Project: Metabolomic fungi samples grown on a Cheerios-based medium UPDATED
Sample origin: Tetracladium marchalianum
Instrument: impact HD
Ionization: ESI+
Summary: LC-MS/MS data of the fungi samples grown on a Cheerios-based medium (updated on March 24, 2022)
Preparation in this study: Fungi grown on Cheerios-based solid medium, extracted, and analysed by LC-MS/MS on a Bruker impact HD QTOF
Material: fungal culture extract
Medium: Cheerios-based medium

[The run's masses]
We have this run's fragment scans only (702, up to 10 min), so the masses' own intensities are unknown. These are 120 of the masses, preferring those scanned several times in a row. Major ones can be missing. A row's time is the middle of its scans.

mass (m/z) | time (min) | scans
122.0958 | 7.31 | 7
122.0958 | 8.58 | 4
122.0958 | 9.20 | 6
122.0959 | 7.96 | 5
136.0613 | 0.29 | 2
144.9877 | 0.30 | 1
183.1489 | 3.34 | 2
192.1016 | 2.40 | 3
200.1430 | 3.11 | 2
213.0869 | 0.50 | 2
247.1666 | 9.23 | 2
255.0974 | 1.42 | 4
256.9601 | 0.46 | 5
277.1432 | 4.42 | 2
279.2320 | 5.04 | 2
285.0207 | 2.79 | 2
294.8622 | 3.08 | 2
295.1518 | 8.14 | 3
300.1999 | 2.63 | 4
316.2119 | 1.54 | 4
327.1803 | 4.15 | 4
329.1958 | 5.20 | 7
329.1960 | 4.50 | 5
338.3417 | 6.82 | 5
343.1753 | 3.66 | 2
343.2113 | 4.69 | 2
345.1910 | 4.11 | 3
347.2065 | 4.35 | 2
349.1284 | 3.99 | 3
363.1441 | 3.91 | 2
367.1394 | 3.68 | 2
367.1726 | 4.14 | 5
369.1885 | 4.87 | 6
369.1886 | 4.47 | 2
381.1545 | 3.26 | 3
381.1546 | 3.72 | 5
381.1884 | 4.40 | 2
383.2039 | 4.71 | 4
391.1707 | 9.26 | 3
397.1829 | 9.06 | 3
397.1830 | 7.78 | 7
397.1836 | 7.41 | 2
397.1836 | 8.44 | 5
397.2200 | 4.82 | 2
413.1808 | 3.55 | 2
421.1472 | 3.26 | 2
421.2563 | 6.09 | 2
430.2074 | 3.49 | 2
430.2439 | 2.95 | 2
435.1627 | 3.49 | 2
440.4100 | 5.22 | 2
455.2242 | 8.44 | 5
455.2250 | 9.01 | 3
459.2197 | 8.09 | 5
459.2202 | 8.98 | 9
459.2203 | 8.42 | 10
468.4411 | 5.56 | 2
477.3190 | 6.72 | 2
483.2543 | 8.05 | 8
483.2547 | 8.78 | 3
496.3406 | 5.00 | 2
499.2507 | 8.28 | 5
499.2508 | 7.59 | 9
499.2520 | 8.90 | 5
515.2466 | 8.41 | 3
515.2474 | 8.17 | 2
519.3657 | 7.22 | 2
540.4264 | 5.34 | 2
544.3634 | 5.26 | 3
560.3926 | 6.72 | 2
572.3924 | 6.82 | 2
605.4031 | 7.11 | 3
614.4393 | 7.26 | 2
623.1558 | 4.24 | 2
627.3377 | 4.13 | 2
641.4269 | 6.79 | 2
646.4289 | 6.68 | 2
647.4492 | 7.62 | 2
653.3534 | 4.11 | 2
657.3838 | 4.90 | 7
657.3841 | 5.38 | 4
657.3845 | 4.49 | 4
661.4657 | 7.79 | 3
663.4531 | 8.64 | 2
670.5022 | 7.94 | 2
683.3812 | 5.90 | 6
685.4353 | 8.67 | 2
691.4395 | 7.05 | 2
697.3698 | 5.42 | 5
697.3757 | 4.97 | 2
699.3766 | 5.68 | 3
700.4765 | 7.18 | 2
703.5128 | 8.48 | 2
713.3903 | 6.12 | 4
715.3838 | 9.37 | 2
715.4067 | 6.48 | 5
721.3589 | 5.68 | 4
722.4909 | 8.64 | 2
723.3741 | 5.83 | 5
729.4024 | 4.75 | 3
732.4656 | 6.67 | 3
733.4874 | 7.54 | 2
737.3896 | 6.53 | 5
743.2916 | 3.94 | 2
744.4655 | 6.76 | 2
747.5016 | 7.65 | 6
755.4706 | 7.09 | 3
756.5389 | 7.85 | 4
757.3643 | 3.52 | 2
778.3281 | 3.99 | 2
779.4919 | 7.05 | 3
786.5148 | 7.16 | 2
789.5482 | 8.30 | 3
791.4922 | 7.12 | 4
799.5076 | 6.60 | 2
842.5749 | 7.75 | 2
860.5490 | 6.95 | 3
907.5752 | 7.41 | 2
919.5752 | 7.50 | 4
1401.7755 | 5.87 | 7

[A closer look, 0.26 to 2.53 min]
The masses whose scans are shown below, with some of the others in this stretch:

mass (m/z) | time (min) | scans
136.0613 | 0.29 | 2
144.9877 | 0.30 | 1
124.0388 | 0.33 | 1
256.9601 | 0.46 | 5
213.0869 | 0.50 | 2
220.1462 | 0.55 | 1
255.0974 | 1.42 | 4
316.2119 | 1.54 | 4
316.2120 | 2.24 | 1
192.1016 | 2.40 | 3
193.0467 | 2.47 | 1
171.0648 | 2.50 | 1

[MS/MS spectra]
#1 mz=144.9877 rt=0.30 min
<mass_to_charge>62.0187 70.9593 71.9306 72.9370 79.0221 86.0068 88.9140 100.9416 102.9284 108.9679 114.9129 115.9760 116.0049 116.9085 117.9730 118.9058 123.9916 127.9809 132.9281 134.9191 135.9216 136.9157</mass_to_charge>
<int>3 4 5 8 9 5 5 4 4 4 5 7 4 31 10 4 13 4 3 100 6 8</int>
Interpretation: Likely inorganic or metal-containing ion.

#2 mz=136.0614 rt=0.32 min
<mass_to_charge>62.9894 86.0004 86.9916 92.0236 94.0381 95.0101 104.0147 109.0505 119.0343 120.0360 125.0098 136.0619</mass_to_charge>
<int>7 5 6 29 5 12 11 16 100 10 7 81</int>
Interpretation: The ion is C5H6N5+. Class: Imidazopyrimidines. This scan alone may not settle the call.
Peaks: m/z 136.0619 C5H6N5+ (precursor) | m/z 119.0343 C5H3N4+ loss of NH3 | m/z 109.0505 C4H5N4+ loss of HCN | m/z 92.0236 C4H2N3+ loss of CH4N2

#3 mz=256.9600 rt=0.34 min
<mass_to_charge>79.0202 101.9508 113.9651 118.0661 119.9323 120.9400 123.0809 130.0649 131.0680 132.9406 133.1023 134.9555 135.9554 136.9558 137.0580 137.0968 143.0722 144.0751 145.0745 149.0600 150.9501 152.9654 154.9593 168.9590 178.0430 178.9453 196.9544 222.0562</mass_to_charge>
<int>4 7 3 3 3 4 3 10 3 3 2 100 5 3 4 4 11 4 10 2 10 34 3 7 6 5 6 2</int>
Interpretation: Likely inorganic or metal-containing ion.

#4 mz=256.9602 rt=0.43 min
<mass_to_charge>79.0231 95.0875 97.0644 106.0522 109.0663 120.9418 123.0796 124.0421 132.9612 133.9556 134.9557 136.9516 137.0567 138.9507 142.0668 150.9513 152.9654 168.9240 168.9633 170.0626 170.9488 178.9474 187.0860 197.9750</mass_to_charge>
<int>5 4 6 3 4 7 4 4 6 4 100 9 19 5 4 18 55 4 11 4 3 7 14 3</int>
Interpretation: Likely inorganic or metal-containing ion.

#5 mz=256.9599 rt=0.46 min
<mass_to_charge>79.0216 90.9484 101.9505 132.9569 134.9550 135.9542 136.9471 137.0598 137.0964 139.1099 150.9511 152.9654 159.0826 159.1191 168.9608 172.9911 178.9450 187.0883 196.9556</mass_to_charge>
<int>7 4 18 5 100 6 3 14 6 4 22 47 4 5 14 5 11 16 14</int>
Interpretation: Likely inorganic or metal-containing ion.

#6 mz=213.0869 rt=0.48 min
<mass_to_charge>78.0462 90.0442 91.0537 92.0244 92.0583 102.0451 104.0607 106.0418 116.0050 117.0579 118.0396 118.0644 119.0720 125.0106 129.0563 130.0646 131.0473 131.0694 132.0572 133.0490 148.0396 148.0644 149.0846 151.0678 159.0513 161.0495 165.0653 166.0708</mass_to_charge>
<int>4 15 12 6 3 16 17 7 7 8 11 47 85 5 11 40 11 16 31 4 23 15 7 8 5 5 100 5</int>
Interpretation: [M+H]+ of C9H12N2O4, probably NC(CO)C(O)c1ccc([N+](=O)[O-])cc1. Class: Benzene and substituted derivatives.
Peaks: m/z 165.0653 C8H9N2O2+ loss of CH4O2 | m/z 148.0396 C8H6NO2+ | m/z 119.0720 C8H9N+• | m/z 118.0644 C8H8N+ loss of CH5NO4 | m/z 91.0537 C7H7+ benzyl/tropylium
Candidates for C9H12N2O4 [M+H]+, with the chance of each: NC(CO)C(O)c1ccc([N+](=O)[O-])cc1, p=76% | none of these, p=24%

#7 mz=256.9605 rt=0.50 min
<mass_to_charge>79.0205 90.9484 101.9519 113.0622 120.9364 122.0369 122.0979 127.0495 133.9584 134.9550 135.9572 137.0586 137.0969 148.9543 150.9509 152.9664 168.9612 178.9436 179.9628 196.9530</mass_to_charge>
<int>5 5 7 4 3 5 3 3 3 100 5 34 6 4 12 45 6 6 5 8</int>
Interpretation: Likely inorganic or metal-containing ion.

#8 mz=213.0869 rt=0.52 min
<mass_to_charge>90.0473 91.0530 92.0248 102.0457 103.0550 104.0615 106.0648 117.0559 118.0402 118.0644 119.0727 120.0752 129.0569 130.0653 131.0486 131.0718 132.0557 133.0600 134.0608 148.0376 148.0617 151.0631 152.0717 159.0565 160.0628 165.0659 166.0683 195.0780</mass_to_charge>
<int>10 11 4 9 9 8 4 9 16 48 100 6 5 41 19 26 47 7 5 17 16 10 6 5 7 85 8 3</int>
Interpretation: C9H12N2O4, [M+H]+: c1cc(C(O)C(N)CO)ccc1[N+](=O)[O-] or an isomer (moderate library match). Compound class: Benzene and substituted derivatives.
Peaks: m/z 165.0659 C8H9N2O2+ loss of CH4O2 | m/z 151.0631 C8H9NO2+• | m/z 119.0727 C8H9N+• | m/z 118.0644 C8H8N+ loss of CH5NO4 | m/z 118.0402 C8H6O+•

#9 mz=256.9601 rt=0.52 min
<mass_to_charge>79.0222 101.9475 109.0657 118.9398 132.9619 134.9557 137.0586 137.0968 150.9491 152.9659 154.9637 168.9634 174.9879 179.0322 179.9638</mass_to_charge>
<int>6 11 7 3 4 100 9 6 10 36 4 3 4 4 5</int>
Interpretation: Likely inorganic or metal-containing ion.

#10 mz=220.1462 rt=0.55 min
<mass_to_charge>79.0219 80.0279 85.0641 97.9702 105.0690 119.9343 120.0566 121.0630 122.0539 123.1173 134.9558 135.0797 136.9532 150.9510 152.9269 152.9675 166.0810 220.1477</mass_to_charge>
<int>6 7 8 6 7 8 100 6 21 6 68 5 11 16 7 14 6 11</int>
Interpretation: Ion formula probably C11H23ClNO+. This spectrum alone may not be enough to confirm it. Much of the strong signal is not assigned to this ion.

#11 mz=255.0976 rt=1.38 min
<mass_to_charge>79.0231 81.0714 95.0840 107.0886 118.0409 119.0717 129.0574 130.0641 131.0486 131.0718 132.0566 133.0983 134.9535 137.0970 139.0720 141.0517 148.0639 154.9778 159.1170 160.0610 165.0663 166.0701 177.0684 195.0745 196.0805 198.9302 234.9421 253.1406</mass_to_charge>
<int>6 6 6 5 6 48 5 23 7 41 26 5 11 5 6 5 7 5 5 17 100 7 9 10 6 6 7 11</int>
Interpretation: Low-mass fragments fit 159.1170 C12H15+, 130.0641 C9H8N+.

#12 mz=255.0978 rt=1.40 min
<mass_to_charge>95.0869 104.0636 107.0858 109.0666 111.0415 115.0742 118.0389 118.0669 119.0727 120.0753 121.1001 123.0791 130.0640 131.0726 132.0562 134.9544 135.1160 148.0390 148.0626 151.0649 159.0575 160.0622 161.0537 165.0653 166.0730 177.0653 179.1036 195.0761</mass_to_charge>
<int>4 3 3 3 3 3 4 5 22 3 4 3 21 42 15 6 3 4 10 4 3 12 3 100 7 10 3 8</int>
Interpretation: The ion is C11H15N2O5+. Class: Benzene and substituted derivatives.
Peaks: m/z 195.0761 C9H11N2O3+ loss of C2H4O2 | m/z 177.0653 C9H9N2O2+ loss of C2H6O3 | m/z 165.0653 C8H9N2O2+ loss of C3H6O3 | m/z 160.0622 C9H8N2O+• | m/z 148.0626 C8H8N2O+• | m/z 132.0562 C9H8O+• | m/z 131.0726 C9H9N+• | m/z 130.0640 C9H8N+ | m/z 119.0727 C8H9N+•

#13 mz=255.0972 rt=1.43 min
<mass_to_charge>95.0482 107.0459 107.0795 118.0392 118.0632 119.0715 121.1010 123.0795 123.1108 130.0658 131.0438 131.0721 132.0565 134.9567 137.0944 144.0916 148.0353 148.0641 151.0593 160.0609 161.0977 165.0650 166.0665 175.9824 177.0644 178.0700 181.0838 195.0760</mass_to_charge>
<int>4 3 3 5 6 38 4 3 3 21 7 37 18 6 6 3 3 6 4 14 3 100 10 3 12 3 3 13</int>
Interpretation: The ion is C11H15N2O5+. Class: Benzene and substituted derivatives.
Peaks: m/z 195.0760 C9H11N2O3+ loss of C2H4O2 | m/z 165.0650 C8H9N2O2+ loss of C3H6O3 | m/z 160.0609 C6H10NO4+ loss of C5H5NO | m/z 132.0565 C9H8O+• | m/z 131.0721 C9H9N+• | m/z 131.0438 C4H7N2O3+ | m/z 130.0658 C9H8N+ | m/z 121.1010 C9H13+

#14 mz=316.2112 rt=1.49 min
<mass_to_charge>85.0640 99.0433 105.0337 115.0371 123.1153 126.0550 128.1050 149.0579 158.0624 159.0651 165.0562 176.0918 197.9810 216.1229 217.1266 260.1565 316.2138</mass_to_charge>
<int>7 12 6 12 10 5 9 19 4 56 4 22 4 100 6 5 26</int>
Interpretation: Likely formula C16H29NO5 ([M+H]+, ion C16H30NO5+).
Peaks: m/z 316.2138 C16H30NO5+ (precursor) | m/z 216.1229 C10H18NO4+ | m/z 176.0918 C7H14NO4+ | m/z 159.0651 C7H11O4+ | m/z 126.0550 C6H8NO2+ | m/z 105.0337 C7H5O+ | m/z 99.0433 C5H7O2+ | m/z 85.0640 C5H9O+
Candidates for C16H29NO5 [M+H]+, with the chance of each: COC(=O)CCC(=O)OCCN1C(C)(C)CC(O)CC1(C)C, p=62% | C=C(CC(=O)OC)OOCCN1C(C)(C)CC(O)CC1(C)C, p=6% | COC(=O)CCC(=O)OCCN1C(C)(C)CCC(O)C1(C)C, p=3% | none of these, p=29%

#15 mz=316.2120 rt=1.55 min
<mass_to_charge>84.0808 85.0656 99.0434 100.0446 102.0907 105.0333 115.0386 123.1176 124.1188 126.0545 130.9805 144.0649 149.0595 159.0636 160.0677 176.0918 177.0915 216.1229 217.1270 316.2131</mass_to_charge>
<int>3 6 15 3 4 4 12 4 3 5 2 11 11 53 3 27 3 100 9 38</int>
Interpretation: [M+H]+ of C16H29NO5; best candidate, uncertain: COC(=O)CCC(=O)OCCN1C(C)(C)CC(O)CC1(C)C.
Peaks: m/z 316.2131 C16H30NO5+ (precursor) | m/z 216.1229 C10H18NO4+ | m/z 176.0918 C7H14NO4+ | m/z 149.0595 C9H9O2+ | m/z 144.0649 C6H10NO3+ | m/z 126.0545 C6H8NO2+ | m/z 115.0386 C5H7O3+ | m/z 102.0907 C5H12NO+ | m/z 99.0434 C5H7O2+
Candidates for C16H29NO5 [M+H]+, with the chance of each: COC(=O)CCC(=O)OCCN1C(C)(C)CC(O)CC1(C)C, p=51% | C=C(CC(=O)OC)OOCCN1C(C)(C)CC(O)CC1(C)C, p=6% | COC(=O)CCC(=O)OCCN1C(C)(C)CCC(O)C1(C)C, p=3% | none of these, p=40%

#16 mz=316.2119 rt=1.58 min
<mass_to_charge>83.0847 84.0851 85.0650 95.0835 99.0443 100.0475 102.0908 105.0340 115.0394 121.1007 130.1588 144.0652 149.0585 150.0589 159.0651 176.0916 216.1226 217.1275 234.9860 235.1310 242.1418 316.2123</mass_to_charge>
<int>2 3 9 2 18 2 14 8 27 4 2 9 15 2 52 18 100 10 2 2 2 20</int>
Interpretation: Likely formula C16H29NO5 ([M+H]+, ion C16H30NO5+).
Peaks: m/z 316.2123 C16H30NO5+ (precursor) | m/z 216.1226 C10H18NO4+ | m/z 176.0916 C7H14NO4+ | m/z 159.0651 C7H11O4+ | m/z 149.0585 C9H9O2+ | m/z 144.0652 C6H10NO3+ | m/z 115.0394 C5H7O3+ | m/z 105.0340 C7H5O+ | m/z 102.0908 C5H12NO+ | m/z 99.0443 C5H7O2+ | m/z 85.0650 C5H9O+
Candidates for C16H29NO5 [M+H]+, with the chance of each: COC(=O)CCC(=O)OCCN1C(C)(C)CC(O)CC1(C)C, p=63% | C=C(CC(=O)OC)OOCCN1C(C)(C)CC(O)CC1(C)C, p=6% | COC(=O)CCC(=O)OCCN1C(C)(C)CCC(O)C1(C)C, p=3% | none of these, p=28%

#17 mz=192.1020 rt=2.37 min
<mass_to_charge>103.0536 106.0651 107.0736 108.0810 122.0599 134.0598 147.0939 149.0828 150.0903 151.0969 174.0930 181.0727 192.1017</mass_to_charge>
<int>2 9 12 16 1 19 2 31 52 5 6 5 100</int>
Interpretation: The ion is C11H14NO2+. Class: Pyridines and derivatives.
Peaks: m/z 192.1017 C11H14NO2+ (precursor) | m/z 150.0903 C9H12NO+ loss of C2H2O | m/z 149.0828 C9H11NO+• | m/z 134.0598 C8H8NO+ loss of C3H6O | m/z 108.0810 C7H10N+ loss of C4H4O2 | m/z 107.0736 C7H9N+• | m/z 106.0651 C7H8N+ loss of C4H6O2

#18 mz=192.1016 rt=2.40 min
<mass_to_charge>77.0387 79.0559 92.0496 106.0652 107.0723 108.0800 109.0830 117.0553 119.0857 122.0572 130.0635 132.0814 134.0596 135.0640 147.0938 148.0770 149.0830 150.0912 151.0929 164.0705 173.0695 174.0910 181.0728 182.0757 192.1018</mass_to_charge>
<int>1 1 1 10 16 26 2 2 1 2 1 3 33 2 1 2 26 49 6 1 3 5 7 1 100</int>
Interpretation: The ion is C11H14NO2+. Class: Pyridines and derivatives.
Peaks: m/z 192.1018 C11H14NO2+ (precursor) | m/z 174.0910 C11H12NO+ loss of H2O | m/z 150.0912 C9H12NO+ loss of C2H2O | m/z 149.0830 C9H11NO+• | m/z 134.0596 C8H8NO+ loss of C3H6O | m/z 132.0814 C9H10N+ loss of C2H4O2 | m/z 108.0800 C7H10N+ loss of C4H4O2 | m/z 107.0723 C7H9N+• | m/z 106.0652 C7H8N+ loss of C4H6O2

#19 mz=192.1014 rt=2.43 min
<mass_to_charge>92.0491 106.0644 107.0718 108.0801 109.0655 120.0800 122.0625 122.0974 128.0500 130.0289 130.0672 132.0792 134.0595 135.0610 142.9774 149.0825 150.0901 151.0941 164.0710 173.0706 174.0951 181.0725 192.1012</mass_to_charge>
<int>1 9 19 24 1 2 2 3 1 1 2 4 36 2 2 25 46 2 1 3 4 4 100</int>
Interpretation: The ion is C11H14NO2+. Class: Pyridines and derivatives.
Peaks: m/z 192.1012 C11H14NO2+ (precursor) | m/z 150.0901 C9H12NO+ loss of C2H2O | m/z 149.0825 C9H11NO+• | m/z 134.0595 C8H8NO+ loss of C3H6O | m/z 108.0801 C7H10N+ loss of C4H4O2 | m/z 107.0718 C7H9N+• | m/z 106.0644 C7H8N+ loss of C4H6O2

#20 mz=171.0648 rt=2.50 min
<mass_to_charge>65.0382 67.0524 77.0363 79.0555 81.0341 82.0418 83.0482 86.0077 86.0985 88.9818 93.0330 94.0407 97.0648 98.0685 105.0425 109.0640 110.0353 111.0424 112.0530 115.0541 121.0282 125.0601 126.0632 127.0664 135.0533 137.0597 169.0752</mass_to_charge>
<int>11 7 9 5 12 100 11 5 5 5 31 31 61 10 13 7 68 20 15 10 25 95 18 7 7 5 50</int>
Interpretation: Likely formula C8H10O4 ([M+H]+, ion C8H11O4+).
Peaks: m/z 125.0601 C7H9O2+ loss of CH2O2 | m/z 121.0282 C7H5O2+ | m/z 110.0353 C6H6O2+• | m/z 109.0640 C7H9O+ loss of CH2O3 | m/z 97.0648 C6H9O+ loss of C2H2O3 | m/z 94.0407 C6H6O+• | m/z 93.0330 C6H5O+ loss of C2H6O3 | m/z 83.0482 C5H7O+ loss of C3H4O3 | m/z 81.0341 C5H5O+ loss of C3H6O3 | m/z 65.0382 C5H5+
Candidates for C8H10O4 [M+H]+, with the chance of each: Penicillic acid, C=C(C)C(=O)C(=CC(=O)O)OC, p=46% | 5-hydroxy-4-methoxy-5-prop-1-en-2-ylfuran-2-one, C=C(C)C1(O)OC(=O)C=C1OC, p=8% | Aspersclerotiorone G, C=C(OC)C1(O)OC(=O)C=C1C, p=6% | 3-methoxy-6,6-dimethylpyran-2,5-dione, COC1=CC(=O)C(C)(C)OC1=O, p=5% | none of these, p=35%

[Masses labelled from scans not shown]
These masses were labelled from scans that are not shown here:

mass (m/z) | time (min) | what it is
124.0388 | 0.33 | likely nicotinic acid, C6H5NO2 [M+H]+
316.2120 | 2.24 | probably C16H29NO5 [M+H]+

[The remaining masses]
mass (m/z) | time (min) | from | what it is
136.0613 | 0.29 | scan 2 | probably C5H6N5+
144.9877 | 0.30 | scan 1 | probably an inorganic or metal-containing ion
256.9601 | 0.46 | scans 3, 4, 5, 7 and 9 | probably an inorganic or metal-containing ion
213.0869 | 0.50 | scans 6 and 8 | likely NC(CO)C(O)c1ccc([N+](=O)[O-])cc1, C9H12N2O4 [M+H]+
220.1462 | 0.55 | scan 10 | tentatively C11H23ClNO+ (the spectrum may be mixed)
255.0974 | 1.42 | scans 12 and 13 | C11H15N2O5+
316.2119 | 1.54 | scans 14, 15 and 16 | tentatively COC(=O)CCC(=O)OCCN1C(C)(C)CC(O)CC1(C)C, C16H29NO5 [M+H]+, usually a lab contaminant
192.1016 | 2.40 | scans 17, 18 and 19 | C11H14NO2+
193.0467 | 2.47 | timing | probably [M+Na]+ of the molecule that gives 171.0648 (C8H10O4)
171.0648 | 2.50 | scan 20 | probably C8H10O4 [M+H]+

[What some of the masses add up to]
- At 2.50 min, 2 masses probably come from one molecule, C8H10O4: 171.0648 [M+H]+ and 193.0467 [M+Na]+.